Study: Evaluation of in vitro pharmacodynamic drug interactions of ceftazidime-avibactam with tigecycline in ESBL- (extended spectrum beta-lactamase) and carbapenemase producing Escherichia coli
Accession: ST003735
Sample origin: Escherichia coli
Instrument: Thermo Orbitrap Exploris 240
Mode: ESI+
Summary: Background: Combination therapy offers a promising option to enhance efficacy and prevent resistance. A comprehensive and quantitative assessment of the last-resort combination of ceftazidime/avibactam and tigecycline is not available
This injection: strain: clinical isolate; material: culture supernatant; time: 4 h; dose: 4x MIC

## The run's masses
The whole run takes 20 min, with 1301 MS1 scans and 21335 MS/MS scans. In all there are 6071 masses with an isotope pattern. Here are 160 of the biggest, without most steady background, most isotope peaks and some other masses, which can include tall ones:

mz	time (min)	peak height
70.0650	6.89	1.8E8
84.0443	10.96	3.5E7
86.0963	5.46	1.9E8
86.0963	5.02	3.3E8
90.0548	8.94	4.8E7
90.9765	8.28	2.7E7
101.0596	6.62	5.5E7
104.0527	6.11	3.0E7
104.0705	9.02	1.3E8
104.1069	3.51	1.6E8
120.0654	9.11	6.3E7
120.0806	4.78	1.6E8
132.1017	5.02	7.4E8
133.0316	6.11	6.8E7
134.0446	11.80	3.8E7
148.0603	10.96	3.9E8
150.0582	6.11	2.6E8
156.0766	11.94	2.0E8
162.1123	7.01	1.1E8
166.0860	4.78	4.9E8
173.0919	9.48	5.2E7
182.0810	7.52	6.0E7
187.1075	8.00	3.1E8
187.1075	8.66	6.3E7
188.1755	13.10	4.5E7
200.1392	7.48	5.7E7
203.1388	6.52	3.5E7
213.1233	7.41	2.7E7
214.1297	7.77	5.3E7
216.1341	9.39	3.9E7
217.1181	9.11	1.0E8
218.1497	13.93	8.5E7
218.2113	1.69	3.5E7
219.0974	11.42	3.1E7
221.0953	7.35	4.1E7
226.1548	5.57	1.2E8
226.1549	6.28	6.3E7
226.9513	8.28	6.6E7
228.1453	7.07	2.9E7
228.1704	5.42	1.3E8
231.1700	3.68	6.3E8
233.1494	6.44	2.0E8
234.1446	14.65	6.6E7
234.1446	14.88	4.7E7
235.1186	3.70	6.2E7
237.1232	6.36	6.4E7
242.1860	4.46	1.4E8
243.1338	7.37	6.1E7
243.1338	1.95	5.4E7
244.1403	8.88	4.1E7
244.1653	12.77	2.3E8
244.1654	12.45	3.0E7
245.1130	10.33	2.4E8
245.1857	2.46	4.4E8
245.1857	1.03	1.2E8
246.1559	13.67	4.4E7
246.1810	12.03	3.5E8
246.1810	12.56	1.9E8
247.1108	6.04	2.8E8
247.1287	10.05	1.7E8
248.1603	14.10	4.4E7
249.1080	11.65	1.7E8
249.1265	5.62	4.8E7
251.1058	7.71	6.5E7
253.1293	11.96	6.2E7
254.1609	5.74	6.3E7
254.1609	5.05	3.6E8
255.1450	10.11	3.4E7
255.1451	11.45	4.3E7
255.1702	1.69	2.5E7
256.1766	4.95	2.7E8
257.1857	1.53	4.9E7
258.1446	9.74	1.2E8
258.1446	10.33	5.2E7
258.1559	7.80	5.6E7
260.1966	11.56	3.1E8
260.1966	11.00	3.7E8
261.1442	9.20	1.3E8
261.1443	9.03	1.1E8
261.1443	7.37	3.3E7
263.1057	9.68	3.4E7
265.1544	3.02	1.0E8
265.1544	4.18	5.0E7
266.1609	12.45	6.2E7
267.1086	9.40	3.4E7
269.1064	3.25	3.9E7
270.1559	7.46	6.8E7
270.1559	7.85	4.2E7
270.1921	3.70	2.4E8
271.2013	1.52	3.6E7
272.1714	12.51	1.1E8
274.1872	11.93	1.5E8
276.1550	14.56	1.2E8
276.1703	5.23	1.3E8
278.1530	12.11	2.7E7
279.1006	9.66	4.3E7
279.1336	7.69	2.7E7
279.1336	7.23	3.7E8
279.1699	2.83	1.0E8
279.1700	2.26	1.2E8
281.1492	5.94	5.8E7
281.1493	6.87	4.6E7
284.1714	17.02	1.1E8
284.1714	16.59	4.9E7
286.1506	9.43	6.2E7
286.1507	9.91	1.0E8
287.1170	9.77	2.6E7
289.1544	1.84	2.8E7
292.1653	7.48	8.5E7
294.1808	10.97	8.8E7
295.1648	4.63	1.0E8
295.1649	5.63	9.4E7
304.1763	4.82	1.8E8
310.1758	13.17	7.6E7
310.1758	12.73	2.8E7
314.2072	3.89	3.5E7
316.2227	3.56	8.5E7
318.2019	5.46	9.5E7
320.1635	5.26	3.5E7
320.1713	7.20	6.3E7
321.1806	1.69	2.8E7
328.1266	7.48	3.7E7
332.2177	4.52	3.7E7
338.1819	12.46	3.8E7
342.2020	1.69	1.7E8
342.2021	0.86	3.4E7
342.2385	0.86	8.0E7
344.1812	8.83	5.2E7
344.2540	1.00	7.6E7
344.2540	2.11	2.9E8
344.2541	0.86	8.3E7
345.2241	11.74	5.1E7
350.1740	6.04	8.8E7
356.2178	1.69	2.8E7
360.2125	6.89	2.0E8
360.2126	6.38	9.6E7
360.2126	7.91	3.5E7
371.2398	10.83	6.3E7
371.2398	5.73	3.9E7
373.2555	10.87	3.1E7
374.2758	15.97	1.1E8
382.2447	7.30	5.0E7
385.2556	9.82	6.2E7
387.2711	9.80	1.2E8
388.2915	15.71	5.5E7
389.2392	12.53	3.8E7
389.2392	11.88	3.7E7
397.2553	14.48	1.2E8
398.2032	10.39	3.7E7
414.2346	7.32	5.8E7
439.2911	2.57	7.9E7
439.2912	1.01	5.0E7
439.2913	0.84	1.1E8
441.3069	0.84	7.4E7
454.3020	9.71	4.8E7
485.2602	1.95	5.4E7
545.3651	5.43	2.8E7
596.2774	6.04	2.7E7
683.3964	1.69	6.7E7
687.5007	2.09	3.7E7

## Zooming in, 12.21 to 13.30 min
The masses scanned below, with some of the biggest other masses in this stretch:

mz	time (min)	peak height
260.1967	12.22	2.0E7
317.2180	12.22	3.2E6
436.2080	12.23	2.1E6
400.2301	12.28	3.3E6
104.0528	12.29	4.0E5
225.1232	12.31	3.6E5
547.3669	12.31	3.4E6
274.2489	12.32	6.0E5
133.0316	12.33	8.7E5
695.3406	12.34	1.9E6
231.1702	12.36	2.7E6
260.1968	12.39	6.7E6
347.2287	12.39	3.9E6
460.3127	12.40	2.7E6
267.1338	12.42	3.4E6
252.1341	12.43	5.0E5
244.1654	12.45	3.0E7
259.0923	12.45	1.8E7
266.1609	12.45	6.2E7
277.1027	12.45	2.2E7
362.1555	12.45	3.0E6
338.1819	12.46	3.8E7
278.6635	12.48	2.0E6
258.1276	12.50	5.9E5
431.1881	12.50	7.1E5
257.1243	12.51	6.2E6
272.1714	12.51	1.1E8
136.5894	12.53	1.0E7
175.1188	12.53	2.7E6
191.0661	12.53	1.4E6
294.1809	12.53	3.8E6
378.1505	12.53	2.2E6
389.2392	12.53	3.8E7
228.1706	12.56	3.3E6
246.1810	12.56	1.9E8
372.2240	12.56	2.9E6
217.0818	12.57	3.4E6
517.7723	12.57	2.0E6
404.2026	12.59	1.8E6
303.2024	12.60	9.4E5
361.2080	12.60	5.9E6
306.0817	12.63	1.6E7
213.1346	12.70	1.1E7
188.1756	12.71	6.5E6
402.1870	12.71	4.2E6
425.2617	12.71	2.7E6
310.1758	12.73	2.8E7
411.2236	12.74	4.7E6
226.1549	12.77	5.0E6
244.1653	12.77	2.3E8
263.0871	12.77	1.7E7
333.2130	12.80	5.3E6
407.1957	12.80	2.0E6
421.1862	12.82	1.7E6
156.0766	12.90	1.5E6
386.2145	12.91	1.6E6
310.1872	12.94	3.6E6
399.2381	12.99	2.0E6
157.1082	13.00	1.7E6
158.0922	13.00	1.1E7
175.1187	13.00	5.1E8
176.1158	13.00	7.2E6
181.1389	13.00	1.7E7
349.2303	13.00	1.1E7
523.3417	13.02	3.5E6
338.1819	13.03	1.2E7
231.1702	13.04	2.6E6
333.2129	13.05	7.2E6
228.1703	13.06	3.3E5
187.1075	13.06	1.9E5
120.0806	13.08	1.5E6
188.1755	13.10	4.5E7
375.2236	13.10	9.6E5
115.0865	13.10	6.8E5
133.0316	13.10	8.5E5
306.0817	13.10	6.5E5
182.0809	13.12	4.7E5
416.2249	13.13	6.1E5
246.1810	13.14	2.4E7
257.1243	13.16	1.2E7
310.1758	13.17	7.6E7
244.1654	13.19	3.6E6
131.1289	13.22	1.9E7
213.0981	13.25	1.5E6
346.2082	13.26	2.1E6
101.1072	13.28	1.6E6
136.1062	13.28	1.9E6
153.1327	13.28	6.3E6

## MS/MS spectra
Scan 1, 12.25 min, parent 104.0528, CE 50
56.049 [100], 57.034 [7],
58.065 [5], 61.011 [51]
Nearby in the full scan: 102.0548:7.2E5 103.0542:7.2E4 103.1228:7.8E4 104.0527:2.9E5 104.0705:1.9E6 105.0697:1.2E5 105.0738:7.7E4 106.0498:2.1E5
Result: Composition C4H10NS+; not identified further. Possibly formed in the source. (p = 1.00).
Fragment ions:
- 61.011: C2H5S+ (C2H5N lost)
- 58.065: C3H8N+ (CH2S lost)
- 56.049: C3H6N+ (CH4S lost)

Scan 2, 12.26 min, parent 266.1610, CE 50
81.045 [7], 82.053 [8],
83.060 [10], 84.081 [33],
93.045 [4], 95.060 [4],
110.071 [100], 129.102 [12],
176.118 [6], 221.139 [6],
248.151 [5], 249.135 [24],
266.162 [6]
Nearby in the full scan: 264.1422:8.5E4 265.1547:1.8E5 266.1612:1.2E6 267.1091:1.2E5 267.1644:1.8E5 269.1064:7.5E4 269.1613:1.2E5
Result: Composition C12H20N5O2+; not identified further. (p = 0.95). Likely class: Carboxylic acids and derivatives.
Fragment ions:
- 266.162: precursor
- 249.135: C12H17N4O2+ (NH3 lost)
- 248.151: C12H18N5O+ (H2O lost)
- 176.118: C10H14N3+ (C2H6N2O2 lost)
- 129.102: C6H13N2O+
- 110.071: C5H8N3+
- 95.060: C5H7N2+
- 93.045: C5H5N2+
- 84.081: C5H10N+
- 83.060: C4H7N2+
- 81.045: C4H5N2+

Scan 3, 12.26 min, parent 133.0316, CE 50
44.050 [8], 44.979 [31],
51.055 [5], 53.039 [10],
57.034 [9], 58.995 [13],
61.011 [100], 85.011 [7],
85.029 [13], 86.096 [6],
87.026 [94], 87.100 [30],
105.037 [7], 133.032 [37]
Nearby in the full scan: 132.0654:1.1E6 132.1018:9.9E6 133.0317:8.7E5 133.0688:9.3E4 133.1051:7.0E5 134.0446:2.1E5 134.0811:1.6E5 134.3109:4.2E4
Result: Composition C5H9O2S+; not identified further. (p = 1.00).
Fragment ions:
- 133.032: precursor
- 105.037: C4H9OS+ (CO lost)
- 87.026: C4H7S+ (CH2O2 lost)
- 85.029: C4H5O2+ (CH4S lost)
- 85.011: C4H5S+ (CH4O2 lost)
- 61.011: C2H5S+ (C3H4O2 lost)
- 58.995: C2H3S+ (C3H6O2 lost)
- 57.034: C3H5O+ (C2H4OS lost)
- 53.039: C4H5+ (CH4O2S lost)
- 44.979: CHS+ (C4H8O2 lost)

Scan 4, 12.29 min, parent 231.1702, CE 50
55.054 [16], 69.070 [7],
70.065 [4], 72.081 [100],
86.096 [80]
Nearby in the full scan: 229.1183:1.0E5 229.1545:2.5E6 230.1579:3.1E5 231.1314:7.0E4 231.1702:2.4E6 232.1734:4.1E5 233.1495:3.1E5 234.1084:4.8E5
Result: Likely formula C11H22N2O3 ([M+H]+, ion C11H23N2O3+). (p = 0.97). Likely class: Carboxylic acids and derivatives.
Fragment ions:
- 86.096: C5H12N+
- 72.081: C4H10N+
- 70.065: C4H8N+
- 69.070: C5H9+
- 55.054: C4H7+

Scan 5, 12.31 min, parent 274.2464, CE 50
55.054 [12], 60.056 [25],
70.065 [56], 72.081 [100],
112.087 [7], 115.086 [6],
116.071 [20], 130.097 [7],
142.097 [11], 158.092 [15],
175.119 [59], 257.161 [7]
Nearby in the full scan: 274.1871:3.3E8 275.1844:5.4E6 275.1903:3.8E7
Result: Fragments with one fitting formula: 72.081 C4H10N+, 70.065 C4H8N+, 55.054 C4H7+. Commonly read as 70.065 (proline immonium), though other structures fit.

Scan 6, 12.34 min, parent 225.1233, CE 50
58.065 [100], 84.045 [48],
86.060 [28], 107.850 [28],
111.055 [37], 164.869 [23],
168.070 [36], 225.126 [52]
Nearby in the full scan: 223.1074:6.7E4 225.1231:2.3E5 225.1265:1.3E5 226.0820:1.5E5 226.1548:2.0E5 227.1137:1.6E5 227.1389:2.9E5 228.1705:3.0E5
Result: Fragments with one fitting formula: 111.055 C5H7N2O+, 86.060 C4H8NO+, 84.045 C4H6NO+, 58.065 C3H8N+. Commonly read as 84.045 (glutamate or glutamine fragment), though other structures fit.

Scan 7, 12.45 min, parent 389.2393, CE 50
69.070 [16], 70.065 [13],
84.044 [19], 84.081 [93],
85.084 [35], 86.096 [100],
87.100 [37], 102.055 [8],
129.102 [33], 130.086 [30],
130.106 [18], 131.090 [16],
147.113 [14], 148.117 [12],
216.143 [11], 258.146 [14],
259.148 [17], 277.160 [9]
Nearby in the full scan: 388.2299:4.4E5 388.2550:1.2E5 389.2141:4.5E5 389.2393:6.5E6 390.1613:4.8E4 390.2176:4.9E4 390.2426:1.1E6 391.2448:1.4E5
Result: Likely formula C17H32N4O6 ([M+H]+, ion C17H33N4O6+). (p = 1.00). Likely class: Polypeptides.
Fragment ions:
- 147.113: C6H15N2O2+
- 130.086: C6H12NO2+
- 129.102: C6H13N2O+
- 102.055: C4H8NO2+
- 86.096: C5H12N+
- 84.081: C5H10N+
- 84.044: C4H6NO+
- 70.065: C4H8N+
- 69.070: C5H9+
Chance of each structure for C17H32N4O6 [M+H]+:
- IEK, CCC(C)C(N)C(=O)NC(CCC(=O)O)C(=O)NC(CCCCN)C(=O)O 26%
- not listed 74%

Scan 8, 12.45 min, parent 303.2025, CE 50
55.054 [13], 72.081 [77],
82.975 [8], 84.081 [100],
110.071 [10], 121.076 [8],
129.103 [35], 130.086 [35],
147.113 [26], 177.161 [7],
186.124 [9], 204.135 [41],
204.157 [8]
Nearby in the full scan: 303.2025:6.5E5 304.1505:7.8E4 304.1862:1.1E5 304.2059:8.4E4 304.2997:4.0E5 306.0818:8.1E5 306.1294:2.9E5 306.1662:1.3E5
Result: [M+H]+ of C13H26N4O4; a weak lead is valylglycyllysine, CC(C)C(N)C(=O)NCC(=O)NC(CCCCN)C(=O)O or something close to it. (p = 0.64). Likely class: Polypeptides.
Fragment ions:
- 204.135: C8H18N3O3+ (C5H9NO lost)
- 186.124: C8H16N3O2+
- 147.113: C6H15N2O2+
- 130.086: C6H12NO2+
- 129.103: C6H13N2O+
- 121.076: C7H9N2+
- 110.071: C5H8N3+
- 84.081: C5H10N+
- 72.081: C4H10N+
- 55.054: C4H7+

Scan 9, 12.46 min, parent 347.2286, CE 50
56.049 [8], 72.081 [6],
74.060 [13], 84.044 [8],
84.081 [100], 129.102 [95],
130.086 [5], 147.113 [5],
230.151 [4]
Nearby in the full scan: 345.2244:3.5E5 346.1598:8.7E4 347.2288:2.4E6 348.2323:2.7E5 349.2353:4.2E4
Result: [M+H]+ of C15H30N4O5; a weak lead is Lys-Leu-Ser, CC(C)CC(NC(=O)C(N)CCCCN)C(=O)NC(CO)C(=O)O or something close to it. (p = 0.51). Likely class: Polypeptides.
Fragment ions:
- 147.113: C6H15N2O2+
- 130.086: C6H12NO2+
- 129.102: C6H13N2O+
- 84.081: C5H10N+
- 84.044: C4H6NO+
- 74.060: C3H8NO+
- 72.081: C4H10N+
- 56.049: C3H6N+
Chance of each structure for C15H30N4O5 [M+H]+:
- Lys-Leu-Ser, CC(C)CC(NC(=O)C(N)CCCCN)C(=O)NC(CO)C(=O)O 21%
- Lys-Ile-Ser, CCC(C)C(NC(=O)C(N)CCCCN)C(=O)NC(CO)C(=O)O 5%
- not listed 74%

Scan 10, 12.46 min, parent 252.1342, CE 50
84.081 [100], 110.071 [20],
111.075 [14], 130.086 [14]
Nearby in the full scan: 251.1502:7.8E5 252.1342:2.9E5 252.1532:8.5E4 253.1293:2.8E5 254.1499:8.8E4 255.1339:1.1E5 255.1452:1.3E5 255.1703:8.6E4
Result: Ion formula probably C12H18N3O3+. (p = 0.57).
Fragment ions:
- 130.086: C6H12NO2+
- 110.071: C5H8N3+
- 84.081: C5H10N+

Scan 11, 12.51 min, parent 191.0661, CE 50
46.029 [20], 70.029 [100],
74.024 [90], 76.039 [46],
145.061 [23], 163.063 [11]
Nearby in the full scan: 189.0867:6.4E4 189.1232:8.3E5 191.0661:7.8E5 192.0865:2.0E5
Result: [M+H]+ of C6H10N2O5; best candidate, uncertain: H-ASP(GLY-OH)-OH, NC(CC(=O)NCC(=O)O)C(=O)O. (p = 0.58). Likely class: Carboxylic acids and derivatives.
Fragment ions:
- 145.061: C5H9N2O3+ (CH2O2 lost)
- 76.039: C2H6NO2+
- 74.024: C2H4NO2+
- 70.029: C3H4NO+
- 46.029: CH4NO+
Chance of each structure for C6H10N2O5 [M+H]+:
- H-ASP(GLY-OH)-OH, NC(CC(=O)NCC(=O)O)C(=O)O 58%
- NC(CC(=O)O)C(=O)NCC(=O)O 8%
- not listed 34%

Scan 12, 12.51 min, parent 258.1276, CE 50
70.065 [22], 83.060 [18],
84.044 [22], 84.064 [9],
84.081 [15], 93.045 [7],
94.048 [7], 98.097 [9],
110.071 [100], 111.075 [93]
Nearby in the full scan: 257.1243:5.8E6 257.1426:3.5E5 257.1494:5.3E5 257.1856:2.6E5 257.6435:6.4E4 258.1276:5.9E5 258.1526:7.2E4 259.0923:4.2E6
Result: Likely formula C10H16N4O4 ([M+H]+, ion C10H17N4O4+). (p = 0.93) Likely class: Carboxylic acids and derivatives. The selected precursor is its M+1 isotope peak.

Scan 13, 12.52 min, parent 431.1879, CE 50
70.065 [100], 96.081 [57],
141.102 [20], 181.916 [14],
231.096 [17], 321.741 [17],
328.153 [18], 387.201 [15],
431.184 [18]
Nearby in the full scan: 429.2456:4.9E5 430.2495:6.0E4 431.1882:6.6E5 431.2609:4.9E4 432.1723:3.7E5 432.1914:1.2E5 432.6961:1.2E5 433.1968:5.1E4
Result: Fragments with one fitting formula: 141.102 C7H13N2O+, 96.081 C6H10N+, 70.065 C4H8N+. Commonly read as 70.065 (proline immonium), though other structures fit. Candidate ion formulas, none certain: C16H27N6O8+ 0.17.

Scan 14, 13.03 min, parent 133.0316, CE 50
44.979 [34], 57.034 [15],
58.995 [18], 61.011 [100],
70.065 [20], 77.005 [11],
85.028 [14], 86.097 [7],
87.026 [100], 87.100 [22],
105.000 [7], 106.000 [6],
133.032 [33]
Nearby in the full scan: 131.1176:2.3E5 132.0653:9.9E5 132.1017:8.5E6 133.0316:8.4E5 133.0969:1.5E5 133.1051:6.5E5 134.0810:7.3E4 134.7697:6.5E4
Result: Precursor ion composition C5H9O2S+; no structure assigned.
Fragment ions:
- 133.032: precursor
- 105.000: C3H5O2S+ (C2H4 lost)
- 87.026: C4H7S+ (CH2O2 lost)
- 85.028: C4H5O2+ (CH4S lost)
- 77.005: C2H5OS+ (C3H4O lost)
- 61.011: C2H5S+ (C3H4O2 lost)
- 58.995: C2H3S+ (C3H6O2 lost)
- 57.034: C3H5O+ (C2H4OS lost)
- 44.979: CHS+ (C4H8O2 lost)

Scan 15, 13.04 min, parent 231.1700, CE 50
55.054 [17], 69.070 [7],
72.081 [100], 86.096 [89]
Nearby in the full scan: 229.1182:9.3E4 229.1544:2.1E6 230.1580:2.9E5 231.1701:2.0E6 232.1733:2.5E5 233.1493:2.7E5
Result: Likely formula C11H22N2O3 ([M+H]+, ion C11H23N2O3+). (p = 0.98). Likely class: Carboxylic acids and derivatives.
Fragment ions:
- 86.096: C5H12N+
- 72.081: C4H10N+
- 69.070: C5H9+
- 55.054: C4H7+

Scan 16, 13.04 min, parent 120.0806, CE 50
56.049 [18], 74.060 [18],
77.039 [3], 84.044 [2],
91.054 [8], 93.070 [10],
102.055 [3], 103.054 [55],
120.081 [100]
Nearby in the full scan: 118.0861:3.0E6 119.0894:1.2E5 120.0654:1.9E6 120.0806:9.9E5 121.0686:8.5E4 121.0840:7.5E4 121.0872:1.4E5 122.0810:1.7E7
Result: Composition C8H10N+; not identified further. Possibly formed in the source. (p = 1.00).
Fragment ions:
- 120.081: precursor
- 103.054: C8H7+ (NH3 lost)
- 93.070: C7H9+ (HCN lost)
- 91.054: C7H7+ (CH3N lost)
- 77.039: C6H5+ (C2H5N lost)
- 56.049: C3H6N+ (C5H4 lost)

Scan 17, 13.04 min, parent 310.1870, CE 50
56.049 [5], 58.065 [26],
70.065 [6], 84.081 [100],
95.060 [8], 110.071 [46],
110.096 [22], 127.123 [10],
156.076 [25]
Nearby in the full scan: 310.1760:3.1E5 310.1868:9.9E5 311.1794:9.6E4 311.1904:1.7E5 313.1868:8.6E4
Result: C14H24N5O3+ fits the precursor's mass; [M+H]+ of C14H23N5O3. Structure not assigned.
Fragment ions:
- 156.076: C6H10N3O2+
- 127.123: C7H15N2+
- 110.096: C7H12N+
- 110.071: C5H8N3+
- 95.060: C5H7N2+
- 84.081: C5H10N+
- 70.065: C4H8N+
- 58.065: C3H8N+
- 56.049: C3H6N+

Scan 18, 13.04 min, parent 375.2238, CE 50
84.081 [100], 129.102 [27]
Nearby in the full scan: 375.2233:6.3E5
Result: Likely formula C16H30N4O6 ([M+H]+, ion C16H31N4O6+). (p = 0.99).
Fragment ions:
- 129.102: C6H13N2O+
- 84.081: C5H10N+
Chance of each structure for C16H30N4O6 [M+H]+:
- Lys-Glu-Val, CC(C)C(NC(=O)C(CCC(=O)O)NC(=O)C(N)CCCCN)C(=O)O 49%
- Glu-Lys-Val, CC(C)C(NC(=O)C(CCCCN)NC(=O)C(N)CCC(=O)O)C(=O)O 4%
- not listed 47%

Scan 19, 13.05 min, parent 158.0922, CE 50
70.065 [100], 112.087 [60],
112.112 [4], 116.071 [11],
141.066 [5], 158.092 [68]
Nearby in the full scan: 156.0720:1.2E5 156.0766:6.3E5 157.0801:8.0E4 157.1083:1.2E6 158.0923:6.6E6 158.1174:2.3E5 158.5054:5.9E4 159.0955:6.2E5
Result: Composition C6H12N3O2+; not identified further. (p = 1.00). Likely class: Carboxylic acids and derivatives.
Fragment ions:
- 158.092: precursor
- 141.066: C6H9N2O2+ (NH3 lost)
- 116.071: C5H10NO2+ (CH2N2 lost)
- 112.087: C5H10N3+ (CH2O2 lost)
- 70.065: C4H8N+ (C2H4N2O2 lost)

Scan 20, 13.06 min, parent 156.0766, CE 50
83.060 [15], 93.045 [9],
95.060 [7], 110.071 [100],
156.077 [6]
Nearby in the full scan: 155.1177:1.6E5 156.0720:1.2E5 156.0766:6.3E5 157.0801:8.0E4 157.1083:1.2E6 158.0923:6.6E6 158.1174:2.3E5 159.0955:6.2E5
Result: Putatively histidine (C6H9N3O2, [M+H]+): n1c[nH]c(CC(N)C(=O)O)c1. (Carboxylic acids and derivatives).
Fragment ions:
- 156.077: precursor
- 110.071: C5H8N3+ histidine immonium
- 95.060: C5H7N2+ (CH3NO2 lost)
- 93.045: C5H5N2+ (CH5NO2 lost)
- 83.060: C4H7N2+ (C2H3NO2 lost)

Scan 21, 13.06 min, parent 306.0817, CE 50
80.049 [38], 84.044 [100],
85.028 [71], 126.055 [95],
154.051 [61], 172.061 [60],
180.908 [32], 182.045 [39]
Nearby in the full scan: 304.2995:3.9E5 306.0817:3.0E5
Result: Likely formula C11H15NO9 ([M+H]+, ion C11H16NO9+). (p = 0.74).
Fragment ions:
- 182.045: C8H8NO4+
- 172.061: C7H10NO4+
- 126.055: C6H8NO2+
- 85.028: C4H5O2+
- 84.044: C4H6NO+
- 80.049: C5H6N+

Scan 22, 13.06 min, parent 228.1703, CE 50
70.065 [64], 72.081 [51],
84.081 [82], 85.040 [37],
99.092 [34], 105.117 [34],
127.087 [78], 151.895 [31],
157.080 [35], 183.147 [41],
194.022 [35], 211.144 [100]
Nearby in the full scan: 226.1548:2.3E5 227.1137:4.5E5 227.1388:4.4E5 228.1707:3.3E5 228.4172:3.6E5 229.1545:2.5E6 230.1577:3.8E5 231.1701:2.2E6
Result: Composition C11H22N3O2+; not identified further. (p = 0.97).
Fragment ions:
- 211.144: C11H19N2O2+ (NH3 lost)
- 127.087: C6H11N2O+
- 99.092: C5H11N2+
- 85.040: C3H5N2O+
- 84.081: C5H10N+
- 72.081: C4H10N+
- 70.065: C4H8N+

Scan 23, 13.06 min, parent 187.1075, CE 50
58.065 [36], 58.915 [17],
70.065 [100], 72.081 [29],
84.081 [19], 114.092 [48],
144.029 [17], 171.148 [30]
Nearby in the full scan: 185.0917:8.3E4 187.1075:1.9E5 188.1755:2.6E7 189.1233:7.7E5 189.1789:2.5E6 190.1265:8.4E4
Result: Composition C8H15N2O3+; not identified further. (p = 0.97). Likely class: Carboxylic acids and derivatives.
Fragment ions:
- 114.092: C6H12NO+ (C2H3NO2 lost)
- 84.081: C5H10N+
- 72.081: C4H10N+
- 70.065: C4H8N+
- 58.065: C3H8N+
Chance of each structure for C8H14N2O3 [M+H]+:
- H-pro-ala-oh, CC(NC(=O)C1CCCN1)C(=O)O 29%
- Alanyl-proline, CC(N)C(=O)N1CCCC1C(=O)O 7%
- not listed 64%

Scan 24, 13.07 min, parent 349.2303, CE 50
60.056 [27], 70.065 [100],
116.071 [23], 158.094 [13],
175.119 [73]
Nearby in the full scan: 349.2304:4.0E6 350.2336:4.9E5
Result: Composition C12H29N8O4+; not identified further. (p = 0.99). Likely class: Carboxylic acids and derivatives.
Fragment ions:
- 175.119: C6H15N4O2+
- 116.071: C5H10NO2+
- 70.065: C4H8N+

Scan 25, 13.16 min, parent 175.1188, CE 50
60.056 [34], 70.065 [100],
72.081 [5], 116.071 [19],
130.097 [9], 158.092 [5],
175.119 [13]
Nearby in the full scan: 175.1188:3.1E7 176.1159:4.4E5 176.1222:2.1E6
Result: Arginine, C6H14N4O2, [M+H]+, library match (level 2). SMILES N=C(N)NCCCC(N)C(=O)O. Compound class: Carboxylic acids and derivatives.
Fragment ions:
- 175.119: precursor
- 158.092: C6H12N3O2+ (NH3 lost)
- 130.097: C5H12N3O+ (CH3NO lost)
- 116.071: C5H10NO2+ (CH5N3 lost)
- 72.081: C4H10N+
- 70.065: C4H8N+

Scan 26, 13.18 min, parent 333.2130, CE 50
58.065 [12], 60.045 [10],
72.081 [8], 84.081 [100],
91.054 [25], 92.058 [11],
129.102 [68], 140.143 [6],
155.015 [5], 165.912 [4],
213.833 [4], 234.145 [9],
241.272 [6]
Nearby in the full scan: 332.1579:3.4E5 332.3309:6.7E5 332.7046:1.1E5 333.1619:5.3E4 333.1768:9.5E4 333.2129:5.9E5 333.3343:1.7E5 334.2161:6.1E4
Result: [M+H]+ of C14H28N4O5; a weak lead is Ser-Lys-Val, CC(C)C(NC(=O)C(CCCCN)NC(=O)C(N)CO)C(=O)O or something close to it. (p = 0.57). Likely class: Polypeptides.
Fragment ions:
- 234.145: C9H20N3O4+ (C5H9NO lost)
- 140.143: C9H18N+
- 129.102: C6H13N2O+
- 91.054: C7H7+
- 84.081: C5H10N+
- 72.081: C4H10N+
- 60.045: C2H6NO+
- 58.065: C3H8N+

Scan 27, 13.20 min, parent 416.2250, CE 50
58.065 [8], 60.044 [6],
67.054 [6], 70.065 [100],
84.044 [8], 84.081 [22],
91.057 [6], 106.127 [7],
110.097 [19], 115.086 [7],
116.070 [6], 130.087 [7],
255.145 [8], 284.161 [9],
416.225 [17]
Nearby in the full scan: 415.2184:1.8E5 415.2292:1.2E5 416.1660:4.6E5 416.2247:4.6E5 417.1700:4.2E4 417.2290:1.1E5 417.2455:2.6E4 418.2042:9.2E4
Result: Likely formula C16H29N7O6 ([M+H]+, ion C16H30N7O6+). (p = 0.83). Likely class: Polypeptides. A better scan would help confirm this.
Fragment ions:
- 416.225: precursor
- 255.145: C11H19N4O3+
- 130.087: C6H12NO2+
- 116.070: C5H10NO2+
- 115.086: C5H11N2O+
- 110.097: C7H12N+
- 84.081: C5H10N+
- 84.044: C4H6NO+
- 70.065: C4H8N+
- 67.054: C5H7+
- 60.044: C2H6NO+
- 58.065: C3H8N+

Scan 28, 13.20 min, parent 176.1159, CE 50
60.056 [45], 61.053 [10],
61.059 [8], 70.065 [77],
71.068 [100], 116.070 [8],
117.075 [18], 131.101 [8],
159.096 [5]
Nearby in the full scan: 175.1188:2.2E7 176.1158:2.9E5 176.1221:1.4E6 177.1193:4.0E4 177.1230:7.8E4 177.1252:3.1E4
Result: Fragments with one fitting formula: 116.070 C5H10NO2+, 70.065 C4H8N+. Commonly read as 70.065 (proline immonium), though other structures fit. The spectrum may be mixed.

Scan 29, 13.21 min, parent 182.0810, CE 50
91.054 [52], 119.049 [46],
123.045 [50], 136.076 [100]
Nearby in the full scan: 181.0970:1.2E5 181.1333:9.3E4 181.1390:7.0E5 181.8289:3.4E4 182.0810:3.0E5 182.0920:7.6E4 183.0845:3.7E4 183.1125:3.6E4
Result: [M+H]+ of C9H11NO3; a weak lead is Tyrosine, NC(Cc1ccc(O)cc1)C(=O)O or something close to it. (p = 0.53).
Fragment ions:
- 136.076: C8H10NO+ (CH2O2 lost)
- 123.045: C7H7O2+ (C2H5NO lost)
- 119.049: C8H7O+ (CH5NO2 lost)
- 91.054: C7H7+ (C2H5NO3 lost)
Chance of each structure for C9H11NO3 [M+H]+:
- Tyrosine, NC(Cc1ccc(O)cc1)C(=O)O 43%
- o-Tyrosine, NC(Cc1ccccc1O)C(=O)O 4%
- 3-Hydroxyphenylalanine, NC(Cc1cccc(O)c1)C(=O)O 3%
- not listed 50%

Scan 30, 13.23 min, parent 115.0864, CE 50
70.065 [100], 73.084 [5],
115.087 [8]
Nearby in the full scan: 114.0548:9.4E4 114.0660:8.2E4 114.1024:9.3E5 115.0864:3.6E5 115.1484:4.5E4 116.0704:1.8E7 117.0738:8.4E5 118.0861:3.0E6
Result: Likely formula C5H10N2O ([M+H]+, ion C5H11N2O+). (p = 0.78). Likely class: Carboxylic acids and derivatives. A better scan would help confirm this.
Fragment ions:
- 115.087: precursor
- 70.065: C4H8N+ (CH3NO lost)
Chance of each structure for C5H10N2O [M+H]+:
- prolinamide, NC(=O)C1CCCN1 29%
- 3-aminopiperidin-2-one, NC1CCCNC1=O 3%
- not listed 68%

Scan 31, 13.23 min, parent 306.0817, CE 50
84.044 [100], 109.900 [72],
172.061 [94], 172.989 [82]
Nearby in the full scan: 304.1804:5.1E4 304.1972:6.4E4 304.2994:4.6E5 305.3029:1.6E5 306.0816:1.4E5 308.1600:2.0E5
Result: Likely formula C11H15NO9 ([M+H]+, ion C11H16NO9+). A better scan would help confirm this. (p = 0.71).
Fragment ions:
- 172.061: C7H10NO4+
- 84.044: C4H6NO+

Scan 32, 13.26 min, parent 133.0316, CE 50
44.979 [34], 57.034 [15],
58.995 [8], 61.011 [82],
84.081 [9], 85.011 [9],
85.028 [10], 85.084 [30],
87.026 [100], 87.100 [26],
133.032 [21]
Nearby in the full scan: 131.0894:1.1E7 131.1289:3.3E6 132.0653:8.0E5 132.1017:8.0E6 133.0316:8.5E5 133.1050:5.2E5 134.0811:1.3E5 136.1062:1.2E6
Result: Likely formula C5H8O2S ([M+H]+, ion C5H9O2S+). (p = 0.72).
Fragment ions:
- 133.032: precursor
- 87.026: C4H7S+ (CH2O2 lost)
- 85.028: C4H5O2+ (CH4S lost)
- 85.011: C4H5S+ (CH4O2 lost)
- 61.011: C2H5S+ (C3H4O2 lost)
- 58.995: C2H3S+ (C3H6O2 lost)
- 57.034: C3H5O+ (C2H4OS lost)
- 44.979: CHS+ (C4H8O2 lost)
Chance of each structure for C5H8O2S [M+H]+:
- 3-methylsulfanyloxolan-2-one, CSC1CCOC1=O 19%
- not listed 81%

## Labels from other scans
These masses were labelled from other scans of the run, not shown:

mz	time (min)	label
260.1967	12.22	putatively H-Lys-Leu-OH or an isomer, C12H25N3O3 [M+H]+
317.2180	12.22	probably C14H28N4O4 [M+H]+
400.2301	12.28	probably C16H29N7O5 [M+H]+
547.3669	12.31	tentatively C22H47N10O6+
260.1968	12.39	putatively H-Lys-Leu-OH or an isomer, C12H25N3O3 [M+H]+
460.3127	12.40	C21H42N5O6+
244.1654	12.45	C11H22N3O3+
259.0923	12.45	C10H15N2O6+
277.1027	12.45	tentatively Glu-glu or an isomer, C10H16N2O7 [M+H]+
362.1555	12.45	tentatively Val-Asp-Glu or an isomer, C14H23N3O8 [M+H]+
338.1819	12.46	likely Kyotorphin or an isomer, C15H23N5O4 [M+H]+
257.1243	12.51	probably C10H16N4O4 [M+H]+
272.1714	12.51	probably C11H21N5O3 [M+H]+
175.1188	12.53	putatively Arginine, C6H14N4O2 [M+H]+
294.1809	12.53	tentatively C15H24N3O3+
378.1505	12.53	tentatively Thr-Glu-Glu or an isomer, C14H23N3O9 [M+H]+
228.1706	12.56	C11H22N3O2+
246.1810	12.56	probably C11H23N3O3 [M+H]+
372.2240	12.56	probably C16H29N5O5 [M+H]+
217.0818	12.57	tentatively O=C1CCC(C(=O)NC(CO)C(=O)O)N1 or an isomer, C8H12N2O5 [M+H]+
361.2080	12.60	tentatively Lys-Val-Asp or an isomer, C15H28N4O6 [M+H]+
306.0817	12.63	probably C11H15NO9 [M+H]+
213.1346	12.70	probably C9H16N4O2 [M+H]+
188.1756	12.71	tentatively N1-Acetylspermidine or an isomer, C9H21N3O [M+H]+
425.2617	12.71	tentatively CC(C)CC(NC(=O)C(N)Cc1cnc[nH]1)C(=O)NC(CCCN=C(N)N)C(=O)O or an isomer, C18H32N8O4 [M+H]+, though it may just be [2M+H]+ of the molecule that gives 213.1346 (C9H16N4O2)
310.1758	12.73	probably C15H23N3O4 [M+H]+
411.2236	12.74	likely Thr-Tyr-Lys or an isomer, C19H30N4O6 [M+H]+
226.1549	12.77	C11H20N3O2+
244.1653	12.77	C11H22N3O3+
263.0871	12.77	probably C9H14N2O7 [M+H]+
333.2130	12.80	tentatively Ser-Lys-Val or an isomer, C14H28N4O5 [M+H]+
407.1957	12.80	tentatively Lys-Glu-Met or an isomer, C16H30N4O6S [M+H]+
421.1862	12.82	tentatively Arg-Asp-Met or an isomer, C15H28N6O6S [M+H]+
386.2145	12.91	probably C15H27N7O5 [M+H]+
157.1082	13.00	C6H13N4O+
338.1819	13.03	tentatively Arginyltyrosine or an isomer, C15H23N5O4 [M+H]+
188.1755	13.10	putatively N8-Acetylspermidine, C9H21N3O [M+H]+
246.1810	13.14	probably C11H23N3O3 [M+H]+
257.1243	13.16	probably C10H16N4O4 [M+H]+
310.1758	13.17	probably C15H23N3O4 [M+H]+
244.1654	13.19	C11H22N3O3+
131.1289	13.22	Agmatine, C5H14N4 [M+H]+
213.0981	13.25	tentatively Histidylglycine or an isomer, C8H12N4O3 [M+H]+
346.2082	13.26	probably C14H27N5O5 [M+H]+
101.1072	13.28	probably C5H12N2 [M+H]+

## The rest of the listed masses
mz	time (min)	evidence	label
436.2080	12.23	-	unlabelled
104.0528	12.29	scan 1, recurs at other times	C4H10NS+ (perhaps background, or a peak's tail)
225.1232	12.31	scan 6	unlabelled
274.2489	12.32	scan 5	unlabelled
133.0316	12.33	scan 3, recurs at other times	C5H9O2S+ (perhaps background, or a peak's tail)
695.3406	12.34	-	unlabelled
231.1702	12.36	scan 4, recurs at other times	probably C11H22N2O3 [M+H]+ (perhaps background, or a peak's tail)
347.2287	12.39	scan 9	tentatively Lys-Leu-Ser or an isomer, C15H30N4O5 [M+H]+
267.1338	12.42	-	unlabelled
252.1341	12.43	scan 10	tentatively C12H18N3O3+
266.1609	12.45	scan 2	C12H20N5O2+
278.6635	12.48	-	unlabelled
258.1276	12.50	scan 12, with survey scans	probably an isotope peak of 257.1243
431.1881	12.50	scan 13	unlabelled
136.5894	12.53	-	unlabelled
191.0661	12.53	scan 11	tentatively H-ASP(GLY-OH)-OH, C6H10N2O5 [M+H]+
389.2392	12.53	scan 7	probably C17H32N4O6 [M+H]+
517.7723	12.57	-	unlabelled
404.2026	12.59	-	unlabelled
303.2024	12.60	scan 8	tentatively valylglycyllysine or an isomer, C13H26N4O4 [M+H]+
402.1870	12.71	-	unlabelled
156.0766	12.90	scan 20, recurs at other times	putatively histidine, C6H9N3O2 [M+H]+ (perhaps background, or a peak's tail)
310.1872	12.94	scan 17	probably C14H23N5O3 [M+H]+
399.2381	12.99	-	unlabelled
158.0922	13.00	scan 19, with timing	probably [M+H-NH3]+ of the molecule that gives 175.1187 (putatively Arginine)
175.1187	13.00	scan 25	putatively Arginine, C6H14N4O2 [M+H]+
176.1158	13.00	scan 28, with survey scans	probably an isotope peak of 175.1187
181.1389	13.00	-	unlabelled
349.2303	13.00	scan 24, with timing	probably [2M+H]+ of the molecule that gives 175.1187 (putatively Arginine)
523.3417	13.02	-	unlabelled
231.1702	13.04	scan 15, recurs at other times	probably C11H22N2O3 [M+H]+ (perhaps background, or a peak's tail)
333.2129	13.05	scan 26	tentatively Ser-Lys-Val or an isomer, C14H28N4O5 [M+H]+
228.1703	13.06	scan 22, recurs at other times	C11H22N3O2+ (perhaps background, or a peak's tail)
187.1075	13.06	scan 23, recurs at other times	C8H15N2O3+ (perhaps background, or a peak's tail)
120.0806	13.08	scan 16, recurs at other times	C8H10N+ (perhaps background, or a peak's tail)
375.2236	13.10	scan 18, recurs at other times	probably C16H30N4O6 [M+H]+ (perhaps background, or a peak's tail)
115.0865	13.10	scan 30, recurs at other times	probably C5H10N2O [M+H]+ (perhaps background, or a peak's tail)
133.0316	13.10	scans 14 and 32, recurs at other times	probably C5H8O2S [M+H]+ (perhaps background, or a peak's tail)
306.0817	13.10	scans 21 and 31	probably C11H15NO9 [M+H]+
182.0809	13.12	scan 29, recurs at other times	tentatively Tyrosine or an isomer, C9H11NO3 [M+H]+ (perhaps background, or a peak's tail)
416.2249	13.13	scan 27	probably C16H29N7O6 [M+H]+
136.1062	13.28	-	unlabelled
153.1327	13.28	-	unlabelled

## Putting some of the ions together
- At 13.00 min, 3 masses probably come from one molecule, putatively Arginine (C6H14N4O2): 175.1187 [M+H]+, 349.2303 [2M+H]+ and 158.0922 [M+H-NH3]+.